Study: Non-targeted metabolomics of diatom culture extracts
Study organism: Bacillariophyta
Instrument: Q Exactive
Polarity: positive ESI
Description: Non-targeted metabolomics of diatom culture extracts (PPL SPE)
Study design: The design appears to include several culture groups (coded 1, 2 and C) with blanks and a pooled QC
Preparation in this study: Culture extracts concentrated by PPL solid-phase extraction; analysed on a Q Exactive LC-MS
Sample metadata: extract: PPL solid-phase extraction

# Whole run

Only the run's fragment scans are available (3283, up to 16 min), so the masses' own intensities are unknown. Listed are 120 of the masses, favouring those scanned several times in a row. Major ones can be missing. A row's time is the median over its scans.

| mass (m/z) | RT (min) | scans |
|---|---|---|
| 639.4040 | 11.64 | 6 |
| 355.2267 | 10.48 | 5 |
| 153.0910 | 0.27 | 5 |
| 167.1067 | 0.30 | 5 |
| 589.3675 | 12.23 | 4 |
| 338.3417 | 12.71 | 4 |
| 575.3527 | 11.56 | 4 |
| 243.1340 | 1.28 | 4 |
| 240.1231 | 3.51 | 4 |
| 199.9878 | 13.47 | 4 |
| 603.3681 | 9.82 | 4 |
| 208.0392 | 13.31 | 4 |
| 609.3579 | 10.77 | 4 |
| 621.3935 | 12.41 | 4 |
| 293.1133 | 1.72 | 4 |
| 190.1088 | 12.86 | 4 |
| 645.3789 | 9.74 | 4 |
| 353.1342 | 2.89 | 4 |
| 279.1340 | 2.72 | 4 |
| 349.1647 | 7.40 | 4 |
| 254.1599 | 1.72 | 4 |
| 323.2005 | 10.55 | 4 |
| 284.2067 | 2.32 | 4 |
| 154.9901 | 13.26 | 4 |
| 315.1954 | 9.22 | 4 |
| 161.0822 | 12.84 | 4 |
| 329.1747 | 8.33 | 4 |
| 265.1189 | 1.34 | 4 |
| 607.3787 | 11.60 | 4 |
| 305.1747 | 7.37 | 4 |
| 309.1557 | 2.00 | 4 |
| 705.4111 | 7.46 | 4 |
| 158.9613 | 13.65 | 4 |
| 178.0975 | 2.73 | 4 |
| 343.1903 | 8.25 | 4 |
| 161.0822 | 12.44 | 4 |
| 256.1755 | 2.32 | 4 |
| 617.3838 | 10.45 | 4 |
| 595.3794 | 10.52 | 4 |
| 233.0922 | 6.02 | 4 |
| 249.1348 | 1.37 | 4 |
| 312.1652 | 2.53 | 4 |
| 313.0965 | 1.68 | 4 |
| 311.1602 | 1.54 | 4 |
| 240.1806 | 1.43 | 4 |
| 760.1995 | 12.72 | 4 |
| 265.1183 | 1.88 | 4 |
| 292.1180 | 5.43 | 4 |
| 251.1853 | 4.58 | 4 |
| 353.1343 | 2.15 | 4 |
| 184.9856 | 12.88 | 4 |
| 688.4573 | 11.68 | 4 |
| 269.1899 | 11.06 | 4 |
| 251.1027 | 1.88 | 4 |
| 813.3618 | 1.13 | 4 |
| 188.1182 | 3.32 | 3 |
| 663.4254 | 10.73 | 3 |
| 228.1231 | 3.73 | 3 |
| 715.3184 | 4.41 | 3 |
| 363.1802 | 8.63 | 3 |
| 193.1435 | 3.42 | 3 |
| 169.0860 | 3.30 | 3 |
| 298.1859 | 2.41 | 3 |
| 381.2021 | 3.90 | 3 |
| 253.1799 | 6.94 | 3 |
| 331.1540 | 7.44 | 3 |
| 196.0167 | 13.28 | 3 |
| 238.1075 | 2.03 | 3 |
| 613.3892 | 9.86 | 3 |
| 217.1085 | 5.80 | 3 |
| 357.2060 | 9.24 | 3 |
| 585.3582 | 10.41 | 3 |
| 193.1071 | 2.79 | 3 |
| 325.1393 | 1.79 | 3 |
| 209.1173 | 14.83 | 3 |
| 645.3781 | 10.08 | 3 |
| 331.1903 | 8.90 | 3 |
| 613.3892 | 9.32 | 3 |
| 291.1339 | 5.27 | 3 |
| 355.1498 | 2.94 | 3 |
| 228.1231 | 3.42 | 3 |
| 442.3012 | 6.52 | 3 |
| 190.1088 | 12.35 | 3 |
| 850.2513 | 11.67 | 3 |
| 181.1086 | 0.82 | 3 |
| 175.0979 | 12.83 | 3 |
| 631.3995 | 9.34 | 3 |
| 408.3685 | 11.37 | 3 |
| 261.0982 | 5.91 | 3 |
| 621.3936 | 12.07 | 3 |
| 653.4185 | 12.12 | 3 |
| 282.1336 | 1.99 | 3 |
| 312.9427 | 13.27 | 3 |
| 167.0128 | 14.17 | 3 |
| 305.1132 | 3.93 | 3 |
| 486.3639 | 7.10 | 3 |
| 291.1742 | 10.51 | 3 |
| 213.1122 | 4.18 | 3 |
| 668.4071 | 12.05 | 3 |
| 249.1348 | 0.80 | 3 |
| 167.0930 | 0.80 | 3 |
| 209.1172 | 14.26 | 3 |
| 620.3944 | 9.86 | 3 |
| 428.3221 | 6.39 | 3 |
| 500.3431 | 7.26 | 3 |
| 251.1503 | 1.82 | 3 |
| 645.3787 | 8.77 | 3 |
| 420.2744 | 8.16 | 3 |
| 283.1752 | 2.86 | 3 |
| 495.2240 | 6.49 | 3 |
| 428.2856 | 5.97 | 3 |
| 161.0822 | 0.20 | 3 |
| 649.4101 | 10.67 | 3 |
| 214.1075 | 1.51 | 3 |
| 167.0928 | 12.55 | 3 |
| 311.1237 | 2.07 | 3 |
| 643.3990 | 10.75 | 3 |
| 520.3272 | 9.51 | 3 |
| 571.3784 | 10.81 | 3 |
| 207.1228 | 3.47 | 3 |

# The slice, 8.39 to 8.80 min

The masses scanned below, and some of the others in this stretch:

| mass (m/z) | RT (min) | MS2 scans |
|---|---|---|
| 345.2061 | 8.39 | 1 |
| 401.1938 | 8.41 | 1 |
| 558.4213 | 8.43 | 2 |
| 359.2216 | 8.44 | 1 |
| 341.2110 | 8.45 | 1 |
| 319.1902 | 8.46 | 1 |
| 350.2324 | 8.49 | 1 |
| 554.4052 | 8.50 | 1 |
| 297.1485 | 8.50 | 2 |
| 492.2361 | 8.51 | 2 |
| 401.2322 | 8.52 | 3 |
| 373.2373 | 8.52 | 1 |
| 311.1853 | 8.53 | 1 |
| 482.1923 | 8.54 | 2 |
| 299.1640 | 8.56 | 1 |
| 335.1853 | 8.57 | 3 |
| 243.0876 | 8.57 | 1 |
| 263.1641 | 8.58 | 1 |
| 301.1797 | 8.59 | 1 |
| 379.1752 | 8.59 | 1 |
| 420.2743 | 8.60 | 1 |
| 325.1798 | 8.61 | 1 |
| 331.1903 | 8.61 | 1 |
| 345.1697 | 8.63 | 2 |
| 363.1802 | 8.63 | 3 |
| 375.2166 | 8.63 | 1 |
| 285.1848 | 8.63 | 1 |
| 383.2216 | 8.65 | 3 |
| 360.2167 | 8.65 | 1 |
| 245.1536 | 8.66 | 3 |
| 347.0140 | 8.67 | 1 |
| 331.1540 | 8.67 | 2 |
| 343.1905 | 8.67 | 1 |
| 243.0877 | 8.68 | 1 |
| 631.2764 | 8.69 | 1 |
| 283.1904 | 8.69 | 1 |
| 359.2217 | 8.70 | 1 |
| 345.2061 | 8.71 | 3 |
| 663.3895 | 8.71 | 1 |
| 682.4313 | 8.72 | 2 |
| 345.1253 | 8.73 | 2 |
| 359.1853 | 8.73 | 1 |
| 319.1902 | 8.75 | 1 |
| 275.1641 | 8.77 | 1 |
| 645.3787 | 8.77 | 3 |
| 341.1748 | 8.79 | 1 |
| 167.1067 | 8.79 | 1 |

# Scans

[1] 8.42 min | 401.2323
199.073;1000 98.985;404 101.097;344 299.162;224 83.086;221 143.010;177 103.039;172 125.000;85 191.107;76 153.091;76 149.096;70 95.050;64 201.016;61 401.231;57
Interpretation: Ion formula probably C24H33O5+. Some main peaks are unassigned, so the spectrum may be mixed.

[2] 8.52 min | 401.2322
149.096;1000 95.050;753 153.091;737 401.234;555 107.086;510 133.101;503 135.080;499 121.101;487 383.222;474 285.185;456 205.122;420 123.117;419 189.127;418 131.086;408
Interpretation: Ion C24H33O5+, likely [M+H]+ of C24H32O5; structure open.
Peaks:
  95.050 C6H7O+
  107.086 C8H11+
  123.117 C9H15+
  131.086 C10H11+
  153.091 C9H13O2+
  189.127 C13H17O+
  205.122 C13H17O2+
  285.185 C19H25O2+
  383.222 C24H31O4+ (loss of H2O)
  401.234 C24H33O5+ (precursor)

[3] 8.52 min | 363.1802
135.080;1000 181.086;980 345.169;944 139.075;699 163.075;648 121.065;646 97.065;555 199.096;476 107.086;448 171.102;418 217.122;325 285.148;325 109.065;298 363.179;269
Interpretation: Ion C20H27O6+, likely [M+H]+ of C20H26O6; structure open.
Peaks:
  97.065 C6H9O+
  107.086 C8H11+
  109.065 C7H9O+
  121.065 C8H9O+
  139.075 C8H11O2+
  163.075 C10H11O2+
  171.102 C9H15O3+
  181.086 C10H13O3+
  199.096 C10H15O4+
  217.122 C14H17O2+
  285.148 C18H21O3+ (loss of C2H6O3)
  345.169 C20H25O5+ (loss of H2O)
  363.179 C20H27O6+ (precursor)

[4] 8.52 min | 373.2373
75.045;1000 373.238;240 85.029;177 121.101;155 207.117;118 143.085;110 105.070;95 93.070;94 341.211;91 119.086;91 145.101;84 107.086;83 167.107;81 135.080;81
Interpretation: Composition C23H33O4+; not identified further.
Peaks:
  75.045 C3H7O2+
  85.029 C4H5O2+
  93.070 C7H9+
  105.070 C8H9+
  107.086 C8H11+
  119.086 C9H11+
  143.085 C11H11+
  167.107 C10H15O2+
  341.211 C22H29O3+ (loss of CH4O)
  373.238 C23H33O4+ (precursor)

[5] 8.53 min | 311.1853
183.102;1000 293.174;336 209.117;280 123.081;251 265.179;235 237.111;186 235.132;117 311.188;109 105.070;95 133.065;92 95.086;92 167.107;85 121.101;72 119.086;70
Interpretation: Composition C17H27O5+; not identified further.
Peaks:
  95.086 C7H11+
  105.070 C8H9+
  119.086 C9H11+
  133.065 C9H9O+
  167.107 C10H15O2+
  183.102 C10H15O3+
  209.117 C12H17O3+
  235.132 C14H19O3+ (loss of C3H8O2)
  265.179 C16H25O3+ (loss of CH2O2)
  293.174 C17H25O4+ (loss of H2O)
  311.188 C17H27O5+ (precursor)

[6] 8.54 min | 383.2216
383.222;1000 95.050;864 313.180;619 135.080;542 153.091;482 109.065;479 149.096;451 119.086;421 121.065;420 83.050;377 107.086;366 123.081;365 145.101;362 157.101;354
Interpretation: Composition C24H31O4+; not identified further.
Peaks:
  83.050 C5H7O+
  95.050 C6H7O+
  107.086 C8H11+
  109.065 C7H9O+
  119.086 C9H11+
  121.065 C8H9O+
  153.091 C9H13O2+
  157.101 C12H13+
  313.180 C20H25O3+ (loss of C4H6O)
  383.222 C24H31O4+ (precursor)

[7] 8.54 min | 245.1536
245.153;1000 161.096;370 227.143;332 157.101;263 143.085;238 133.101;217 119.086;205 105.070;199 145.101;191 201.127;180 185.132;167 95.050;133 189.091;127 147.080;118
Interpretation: Composition C16H21O2+; not identified further.
Peaks:
  95.050 C6H7O+
  105.070 C8H9+
  119.086 C9H11+
  143.085 C11H11+
  147.080 C10H11O+ (loss of C6H10O)
  157.101 C12H13+ (loss of C4H8O2)
  161.096 C11H13O+ (loss of C5H8O)
  185.132 C14H17+ (loss of C2H4O2)
  189.091 C12H13O2+ (loss of C4H8)
  201.127 C14H17O+ (loss of C2H4O)
  227.143 C16H19O+ (loss of H2O)
  245.153 C16H21O2+ (precursor)

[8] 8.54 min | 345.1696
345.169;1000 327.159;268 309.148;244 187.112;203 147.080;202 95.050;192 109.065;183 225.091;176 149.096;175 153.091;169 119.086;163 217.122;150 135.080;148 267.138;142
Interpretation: Comes out with scan 3, and together they fit one molecule, C20H26O6, as [M+H]+ there and [M+H-H2O]+ here. So this ion is probably C20H25O5+.
Peaks:
  95.050 C6H7O+
  109.065 C7H9O+
  119.086 C9H11+
  147.080 C10H11O+
  153.091 C9H13O2+
  187.112 C13H15O+
  217.122 C14H17O2+
  225.091 C15H13O2+
  267.138 C18H19O2+ (loss of C2H6O3)
  309.148 C20H21O3+ (loss of 2 H2O)
  327.159 C20H23O4+ (loss of H2O)
  345.169 C20H25O5+ (precursor)

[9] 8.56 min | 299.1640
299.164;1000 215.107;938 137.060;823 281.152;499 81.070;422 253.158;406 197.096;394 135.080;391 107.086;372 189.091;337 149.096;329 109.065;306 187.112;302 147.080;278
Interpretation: Composition C19H23O3+; not identified further.
Peaks:
  81.070 C6H9+
  107.086 C8H11+
  109.065 C7H9O+
  137.060 C8H9O2+
  147.080 C10H11O+
  187.112 C13H15O+
  189.091 C12H13O2+
  197.096 C14H13O+
  215.107 C14H15O2+ (loss of C5H8O)
  253.158 C18H21O+ (loss of CH2O2)
  299.164 C19H23O3+ (precursor)

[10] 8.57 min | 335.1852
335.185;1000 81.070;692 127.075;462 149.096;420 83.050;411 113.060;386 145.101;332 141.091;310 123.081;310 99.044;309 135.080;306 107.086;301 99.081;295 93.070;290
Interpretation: Composition C19H27O5+; not identified further.
Peaks:
  81.070 C6H9+
  83.050 C5H7O+
  93.070 C7H9+
  99.044 C5H7O2+
  99.081 C6H11O+
  107.086 C8H11+
  113.060 C6H9O2+
  127.075 C7H11O2+
  141.091 C8H13O2+
  335.185 C19H27O5+ (precursor)

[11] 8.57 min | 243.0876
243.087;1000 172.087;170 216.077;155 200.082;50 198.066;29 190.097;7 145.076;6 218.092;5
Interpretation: lumichrome, C12H10N4O2, [M+H]+, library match (level 2). SMILES Cc1cc2nc3nc(O)nc(O)c3nc2cc1C.
Peaks:
  172.087 C10H10N3+ (loss of C2HNO2)
  198.066 C11H8N3O+ (loss of CH3NO)
  200.082 C11H10N3O+ (loss of HNCO)
  216.077 C11H10N3O2+ (loss of HCN)
  243.087 C12H11N4O2+ (precursor)

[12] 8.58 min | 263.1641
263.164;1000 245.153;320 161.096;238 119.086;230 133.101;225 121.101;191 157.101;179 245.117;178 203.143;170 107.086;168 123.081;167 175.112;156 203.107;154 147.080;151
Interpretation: Composition C16H23O3+; not identified further.
Peaks:
  107.086 C8H11+
  119.086 C9H11+
  147.080 C10H11O+
  157.101 C12H13+
  161.096 C11H13O+
  175.112 C12H15O+ (loss of C4H8O2)
  203.107 C13H15O2+ (loss of C3H8O)
  203.143 C14H19O+ (loss of C2H4O2)
  245.153 C16H21O2+ (loss of H2O)
  263.164 C16H23O3+ (precursor)

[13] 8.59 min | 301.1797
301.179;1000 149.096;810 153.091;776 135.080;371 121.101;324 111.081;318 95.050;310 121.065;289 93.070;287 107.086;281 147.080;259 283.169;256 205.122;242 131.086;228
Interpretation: Composition C19H25O3+; not identified further.
Peaks:
  93.070 C7H9+
  95.050 C6H7O+
  107.086 C8H11+
  111.081 C7H11O+
  121.065 C8H9O+
  131.086 C10H11+
  147.080 C10H11O+
  153.091 C9H13O2+
  205.122 C13H17O2+ (loss of C6H8O)
  283.169 C19H23O2+ (loss of H2O)
  301.179 C19H25O3+ (precursor)

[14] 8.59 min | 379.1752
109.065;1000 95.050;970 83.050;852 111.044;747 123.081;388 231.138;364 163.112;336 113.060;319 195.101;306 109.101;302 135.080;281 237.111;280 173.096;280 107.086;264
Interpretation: Ion C20H27O7+, likely [M+H]+ of C20H26O7; structure open.
Peaks:
  83.050 C5H7O+
  95.050 C6H7O+
  107.086 C8H11+
  109.065 C7H9O+
  109.101 C8H13+
  111.044 C6H7O2+
  113.060 C6H9O2+
  163.112 C11H15O+
  173.096 C12H13O+
  195.101 C11H15O3+
  231.138 C15H19O2+

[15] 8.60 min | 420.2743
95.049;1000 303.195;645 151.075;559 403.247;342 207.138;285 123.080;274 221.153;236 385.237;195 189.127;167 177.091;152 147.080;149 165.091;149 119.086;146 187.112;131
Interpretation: Ion C24H38NO5+, likely [M+NH4]+ of C24H34O5; structure open.
Peaks:
  95.049 C6H7O+
  119.086 C9H11+
  147.080 C10H11O+
  151.075 C9H11O2+
  165.091 C10H13O2+
  177.091 C11H13O2+
  187.112 C13H15O+
  189.127 C13H17O+
  207.138 C13H19O2+
  221.153 C14H21O2+
  303.195 C19H27O3+
  385.237 C24H33O4+ (loss of H2O + NH3)
  403.247 C24H35O5+ (loss of NH3)

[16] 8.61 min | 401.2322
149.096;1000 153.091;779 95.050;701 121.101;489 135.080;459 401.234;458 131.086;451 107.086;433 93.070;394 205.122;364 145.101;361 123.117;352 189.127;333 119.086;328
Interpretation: Ion C24H33O5+, likely [M+H]+ of C24H32O5; structure open.
Peaks:
  93.070 C7H9+
  95.050 C6H7O+
  107.086 C8H11+
  119.086 C9H11+
  123.117 C9H15+
  131.086 C10H11+
  153.091 C9H13O2+
  189.127 C13H17O+
  205.122 C13H17O2+
  401.234 C24H33O5+ (precursor)

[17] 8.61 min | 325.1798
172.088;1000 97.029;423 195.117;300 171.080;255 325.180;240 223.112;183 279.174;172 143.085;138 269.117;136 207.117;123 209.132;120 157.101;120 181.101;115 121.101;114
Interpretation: Composition C21H25O3+; not identified further.
Peaks:
  97.029 C5H5O2+
  143.085 C11H11+
  157.101 C12H13+
  171.080 C12H11O+
  172.088 C12H12O+•
  181.101 C14H13+
  195.117 C15H15+
  207.117 C16H15+
  209.132 C16H17+
  223.112 C16H15O+
  269.117 C17H17O3+ (loss of C4H8)
  279.174 C20H23O+ (loss of CH2O2)
  325.180 C21H25O3+ (precursor)

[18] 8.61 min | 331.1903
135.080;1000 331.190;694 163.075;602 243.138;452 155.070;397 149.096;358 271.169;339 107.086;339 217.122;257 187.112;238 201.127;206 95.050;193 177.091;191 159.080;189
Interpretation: Composition C20H27O4+; not identified further.
Peaks:
  95.050 C6H7O+
  107.086 C8H11+
  155.070 C8H11O3+
  159.080 C11H11O+
  163.075 C10H11O2+
  177.091 C11H13O2+
  187.112 C13H15O+
  201.127 C14H17O+
  217.122 C14H17O2+
  243.138 C16H19O2+ (loss of C4H8O2)
  271.169 C18H23O2+ (loss of C2H4O2)
  331.190 C20H27O4+ (precursor)

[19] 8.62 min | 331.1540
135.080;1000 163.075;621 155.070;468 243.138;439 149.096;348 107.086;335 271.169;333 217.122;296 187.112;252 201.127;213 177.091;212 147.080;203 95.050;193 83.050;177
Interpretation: Composition C19H23O5+; not identified further.
Peaks:
  83.050 C5H7O+
  95.050 C6H7O+
  107.086 C8H11+
  147.080 C10H11O+
  155.070 C8H11O3+
  163.075 C10H11O2+
  177.091 C11H13O2+
  187.112 C13H15O+
  201.127 C14H17O+
  217.122 C14H17O2+
  243.138 C16H19O2+ (loss of C3H4O3)

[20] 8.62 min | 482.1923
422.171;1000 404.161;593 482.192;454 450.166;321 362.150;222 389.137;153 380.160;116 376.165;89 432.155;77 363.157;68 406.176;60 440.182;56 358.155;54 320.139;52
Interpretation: Ion C25H28N3O7+, likely [M+H]+ of C25H27N3O7; structure open.
Peaks:
  320.139 C19H18N3O2+
  358.155 C22H20N3O2+
  362.150 C21H20N3O3+
  376.165 C22H22N3O3+
  380.160 C21H22N3O4+
  389.137 C22H19N3O4+•
  404.161 C23H22N3O4+ (loss of C2H6O3)
  406.176 C23H24N3O4+ (loss of C2H4O3)
  422.171 C23H24N3O5+ (loss of C2H4O2)
  432.155 C24H22N3O5+
  440.182 C23H26N3O6+ (loss of C2H2O)
  450.166 C24H24N3O6+ (loss of CH4O)
  482.192 C25H28N3O7+ (precursor)

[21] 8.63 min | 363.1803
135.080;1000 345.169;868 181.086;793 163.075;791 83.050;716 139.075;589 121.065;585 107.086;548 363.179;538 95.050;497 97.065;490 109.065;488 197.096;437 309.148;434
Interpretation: Ion C20H27O6+, likely [M+H]+ of C20H26O6; structure open.
Peaks:
  83.050 C5H7O+
  95.050 C6H7O+
  97.065 C6H9O+
  107.086 C8H11+
  109.065 C7H9O+
  121.065 C8H9O+
  139.075 C8H11O2+
  163.075 C10H11O2+
  181.086 C10H13O3+
  197.096 C14H13O+
  309.148 C20H21O3+ (loss of 3 H2O)
  363.179 C20H27O6+ (precursor)

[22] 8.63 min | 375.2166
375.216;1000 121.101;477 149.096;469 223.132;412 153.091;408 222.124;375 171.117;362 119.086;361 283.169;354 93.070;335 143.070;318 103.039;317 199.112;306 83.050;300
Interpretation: Composition C22H31O5+; not identified further.
Peaks:
  83.050 C5H7O+
  93.070 C7H9+
  103.039 C4H7O3+
  119.086 C9H11+
  143.070 C7H11O3+
  153.091 C9H13O2+
  171.117 C13H15+
  199.112 C14H15O+
  222.124 C13H18O3+•
  283.169 C19H23O2+ (loss of C3H8O3)
  375.216 C22H31O5+ (precursor)

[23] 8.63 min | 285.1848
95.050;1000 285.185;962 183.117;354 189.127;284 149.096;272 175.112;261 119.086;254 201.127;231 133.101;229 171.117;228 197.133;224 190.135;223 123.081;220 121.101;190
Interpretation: Composition C19H25O2+; not identified further.
Peaks:
  95.050 C6H7O+
  119.086 C9H11+
  171.117 C13H15+
  175.112 C12H15O+
  183.117 C14H15+
  189.127 C13H17O+ (loss of C6H8O)
  190.135 C13H18O+•
  197.133 C15H17+ (loss of C4H8O2)
  201.127 C14H17O+ (loss of C5H8O)
  285.185 C19H25O2+ (precursor)

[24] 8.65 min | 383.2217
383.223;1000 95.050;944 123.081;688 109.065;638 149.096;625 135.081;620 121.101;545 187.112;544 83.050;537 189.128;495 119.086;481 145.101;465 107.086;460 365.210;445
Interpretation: Composition C24H31O4+; not identified further.
Peaks:
  83.050 C5H7O+
  95.050 C6H7O+
  107.086 C8H11+
  109.065 C7H9O+
  119.086 C9H11+
  187.112 C13H15O+
  189.128 C13H17O+
  383.223 C24H31O4+ (precursor)

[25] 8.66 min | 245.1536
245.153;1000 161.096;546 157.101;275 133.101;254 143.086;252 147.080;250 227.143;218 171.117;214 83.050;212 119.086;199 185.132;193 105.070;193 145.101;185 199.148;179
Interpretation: Composition C16H21O2+; not identified further.
Peaks:
  83.050 C5H7O+
  105.070 C8H9+
  119.086 C9H11+
  143.086 C11H11+
  147.080 C10H11O+ (loss of C6H10O)
  157.101 C12H13+ (loss of C4H8O2)
  161.096 C11H13O+ (loss of C5H8O)
  171.117 C13H15+ (loss of C3H6O2)
  185.132 C14H17+ (loss of C2H4O2)
  199.148 C15H19+ (loss of CH2O2)
  227.143 C16H19O+ (loss of H2O)
  245.153 C16H21O2+ (precursor)

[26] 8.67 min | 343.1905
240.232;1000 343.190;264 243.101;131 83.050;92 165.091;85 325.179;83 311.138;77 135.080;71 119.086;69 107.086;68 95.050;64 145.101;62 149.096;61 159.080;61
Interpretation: Composition C21H27O4+; not identified further. Some main peaks are unassigned, so the spectrum may be mixed.

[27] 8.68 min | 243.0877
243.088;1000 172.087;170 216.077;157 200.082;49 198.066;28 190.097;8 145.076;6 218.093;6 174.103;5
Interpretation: Neutral formula C12H10N4O2 ([M+H]+); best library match lumichrome, SMILES Cc1cc2nc3nc(O)nc(O)c3nc2cc1C.
Peaks:
  172.087 C10H10N3+ (loss of C2HNO2)
  198.066 C11H8N3O+ (loss of CH3NO)
  200.082 C11H10N3O+ (loss of HNCO)
  216.077 C11H10N3O2+ (loss of HCN)
  243.088 C12H11N4O2+ (precursor)

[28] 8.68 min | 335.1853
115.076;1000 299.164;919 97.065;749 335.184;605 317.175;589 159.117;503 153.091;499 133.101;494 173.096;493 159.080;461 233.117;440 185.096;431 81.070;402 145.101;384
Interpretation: Composition C19H27O5+; not identified further.
Peaks:
  81.070 C6H9+
  97.065 C6H9O+
  115.076 C6H11O2+
  153.091 C9H13O2+
  159.080 C11H11O+
  159.117 C12H15+
  173.096 C12H13O+
  185.096 C13H13O+
  233.117 C14H17O3+
  299.164 C19H23O3+ (loss of 2 H2O)
  317.175 C19H25O4+ (loss of H2O)
  335.184 C19H27O5+ (precursor)

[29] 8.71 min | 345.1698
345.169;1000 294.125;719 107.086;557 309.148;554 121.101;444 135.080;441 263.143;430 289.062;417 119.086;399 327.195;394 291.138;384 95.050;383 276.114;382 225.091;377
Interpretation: Comes out with scan 3, and the two masses fit one molecule, C20H26O6, as [M+H]+ there and [M+H-H2O]+ here. The ion is then C20H25O5+.
Peaks:
  95.050 C6H7O+
  107.086 C8H11+
  119.086 C9H11+
  225.091 C15H13O2+
  263.143 C19H19O+
  276.114 C19H16O2+•
  291.138 C20H19O2+ (loss of 3 H2O)
  294.125 C19H18O3+•
  309.148 C20H21O3+ (loss of 2 H2O)
  345.169 C20H25O5+ (precursor)

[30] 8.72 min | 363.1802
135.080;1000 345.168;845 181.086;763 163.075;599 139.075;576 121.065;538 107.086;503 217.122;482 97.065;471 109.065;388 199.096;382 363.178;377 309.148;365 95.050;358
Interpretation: Ion C20H27O6+, likely [M+H]+ of C20H26O6; structure open.
Peaks:
  95.050 C6H7O+
  97.065 C6H9O+
  107.086 C8H11+
  109.065 C7H9O+
  121.065 C8H9O+
  139.075 C8H11O2+
  163.075 C10H11O2+
  181.086 C10H13O3+
  199.096 C10H15O4+
  217.122 C14H17O2+
  309.148 C20H21O3+ (loss of 3 H2O)
  363.178 C20H27O6+ (precursor)

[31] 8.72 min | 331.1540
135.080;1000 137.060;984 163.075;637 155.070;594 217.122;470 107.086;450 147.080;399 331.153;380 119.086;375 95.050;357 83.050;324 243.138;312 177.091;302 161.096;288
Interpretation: Composition C19H23O5+; not identified further.
Peaks:
  83.050 C5H7O+
  95.050 C6H7O+
  107.086 C8H11+
  119.086 C9H11+
  137.060 C8H9O2+
  147.080 C10H11O+
  155.070 C8H11O3+
  161.096 C11H13O+
  163.075 C10H11O2+
  177.091 C11H13O2+
  217.122 C14H17O2+
  243.138 C16H19O2+ (loss of C3H4O3)
  331.153 C19H23O5+ (precursor)

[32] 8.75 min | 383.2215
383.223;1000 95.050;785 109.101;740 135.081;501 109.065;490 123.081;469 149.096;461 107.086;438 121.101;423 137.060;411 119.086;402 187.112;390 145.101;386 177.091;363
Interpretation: Composition C24H31O4+; not identified further.
Peaks:
  95.050 C6H7O+
  107.086 C8H11+
  109.065 C7H9O+
  109.101 C8H13+
  119.086 C9H11+
  137.060 C8H9O2+
  177.091 C11H13O2+
  187.112 C13H15O+
  383.223 C24H31O4+ (precursor)

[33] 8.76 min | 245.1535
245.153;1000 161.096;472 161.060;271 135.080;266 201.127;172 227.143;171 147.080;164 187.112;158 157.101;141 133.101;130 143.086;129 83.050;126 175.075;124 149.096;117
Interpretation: Composition C16H21O2+; not identified further.
Peaks:
  83.050 C5H7O+
  143.086 C11H11+
  147.080 C10H11O+ (loss of C6H10O)
  157.101 C12H13+ (loss of C4H8O2)
  161.060 C10H9O2+ (loss of C6H12)
  161.096 C11H13O+ (loss of C5H8O)
  175.075 C11H11O2+ (loss of C5H10)
  187.112 C13H15O+ (loss of C3H6O)
  201.127 C14H17O+ (loss of C2H4O)
  227.143 C16H19O+ (loss of H2O)
  245.153 C16H21O2+ (precursor)

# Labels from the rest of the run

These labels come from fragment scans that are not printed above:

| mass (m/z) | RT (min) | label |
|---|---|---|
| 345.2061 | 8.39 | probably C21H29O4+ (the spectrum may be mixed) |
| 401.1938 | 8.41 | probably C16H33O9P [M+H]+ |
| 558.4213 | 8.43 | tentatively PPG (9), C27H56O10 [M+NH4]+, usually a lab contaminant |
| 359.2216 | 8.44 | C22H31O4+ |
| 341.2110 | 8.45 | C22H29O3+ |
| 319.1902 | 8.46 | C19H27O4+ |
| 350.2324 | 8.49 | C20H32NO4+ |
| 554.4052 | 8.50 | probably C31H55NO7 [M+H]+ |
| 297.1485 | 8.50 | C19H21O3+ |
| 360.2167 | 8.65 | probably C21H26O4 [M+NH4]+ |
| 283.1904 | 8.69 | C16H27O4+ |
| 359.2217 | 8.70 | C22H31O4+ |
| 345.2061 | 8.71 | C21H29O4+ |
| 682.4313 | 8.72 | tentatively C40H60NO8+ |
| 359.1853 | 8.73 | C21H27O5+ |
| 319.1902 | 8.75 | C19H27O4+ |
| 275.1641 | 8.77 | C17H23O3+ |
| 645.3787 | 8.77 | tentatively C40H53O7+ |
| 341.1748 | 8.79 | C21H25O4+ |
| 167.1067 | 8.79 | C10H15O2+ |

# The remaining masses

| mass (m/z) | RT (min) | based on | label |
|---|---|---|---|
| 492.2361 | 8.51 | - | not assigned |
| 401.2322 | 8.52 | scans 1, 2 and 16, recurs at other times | probably C24H32O5 [M+H]+ (perhaps background, or a peak's tail) |
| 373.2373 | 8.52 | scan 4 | C23H33O4+ |
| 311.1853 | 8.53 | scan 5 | C17H27O5+ |
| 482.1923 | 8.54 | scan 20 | probably C25H27N3O7 [M+H]+ |
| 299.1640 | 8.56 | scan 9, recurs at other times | C19H23O3+ (perhaps background, or a peak's tail) |
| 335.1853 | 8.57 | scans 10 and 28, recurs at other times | C19H27O5+ (perhaps background, or a peak's tail) |
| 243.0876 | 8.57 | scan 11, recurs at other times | putatively lumichrome, C12H10N4O2 [M+H]+ (perhaps background, or a peak's tail) |
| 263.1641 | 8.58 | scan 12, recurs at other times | C16H23O3+ (perhaps background, or a peak's tail) |
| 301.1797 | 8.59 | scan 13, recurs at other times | C19H25O3+ (perhaps background, or a peak's tail) |
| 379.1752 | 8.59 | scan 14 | probably C20H26O7 [M+H]+ |
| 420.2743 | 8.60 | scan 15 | probably C24H34O5 [M+NH4]+ |
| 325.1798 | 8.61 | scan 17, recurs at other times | C21H25O3+ (perhaps background, or a peak's tail) |
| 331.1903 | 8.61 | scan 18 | C20H27O4+ |
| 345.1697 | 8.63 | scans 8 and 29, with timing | probably [M+H-H2O]+ of the molecule that gives 363.1802 (C20H26O6) |
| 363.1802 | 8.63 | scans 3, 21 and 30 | probably C20H26O6 [M+H]+ |
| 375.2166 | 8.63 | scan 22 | C22H31O5+ |
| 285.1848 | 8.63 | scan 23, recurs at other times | C19H25O2+ (perhaps background, or a peak's tail) |
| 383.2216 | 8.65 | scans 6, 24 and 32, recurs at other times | C24H31O4+ (perhaps background, or a peak's tail) |
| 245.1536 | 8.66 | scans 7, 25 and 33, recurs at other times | C16H21O2+ (perhaps background, or a peak's tail) |
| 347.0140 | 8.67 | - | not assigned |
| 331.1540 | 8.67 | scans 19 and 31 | C19H23O5+ |
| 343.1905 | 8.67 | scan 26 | probably C21H27O4+ (the spectrum may be mixed) |
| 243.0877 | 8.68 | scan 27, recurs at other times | putatively lumichrome, C12H10N4O2 [M+H]+ (perhaps background, or a peak's tail) |
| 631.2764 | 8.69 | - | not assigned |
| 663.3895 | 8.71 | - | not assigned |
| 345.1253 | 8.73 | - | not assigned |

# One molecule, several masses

- At 8.63 min, 2 masses probably come from one molecule, C20H26O6: 363.1802 [M+H]+ and 345.1697 [M+H-H2O]+.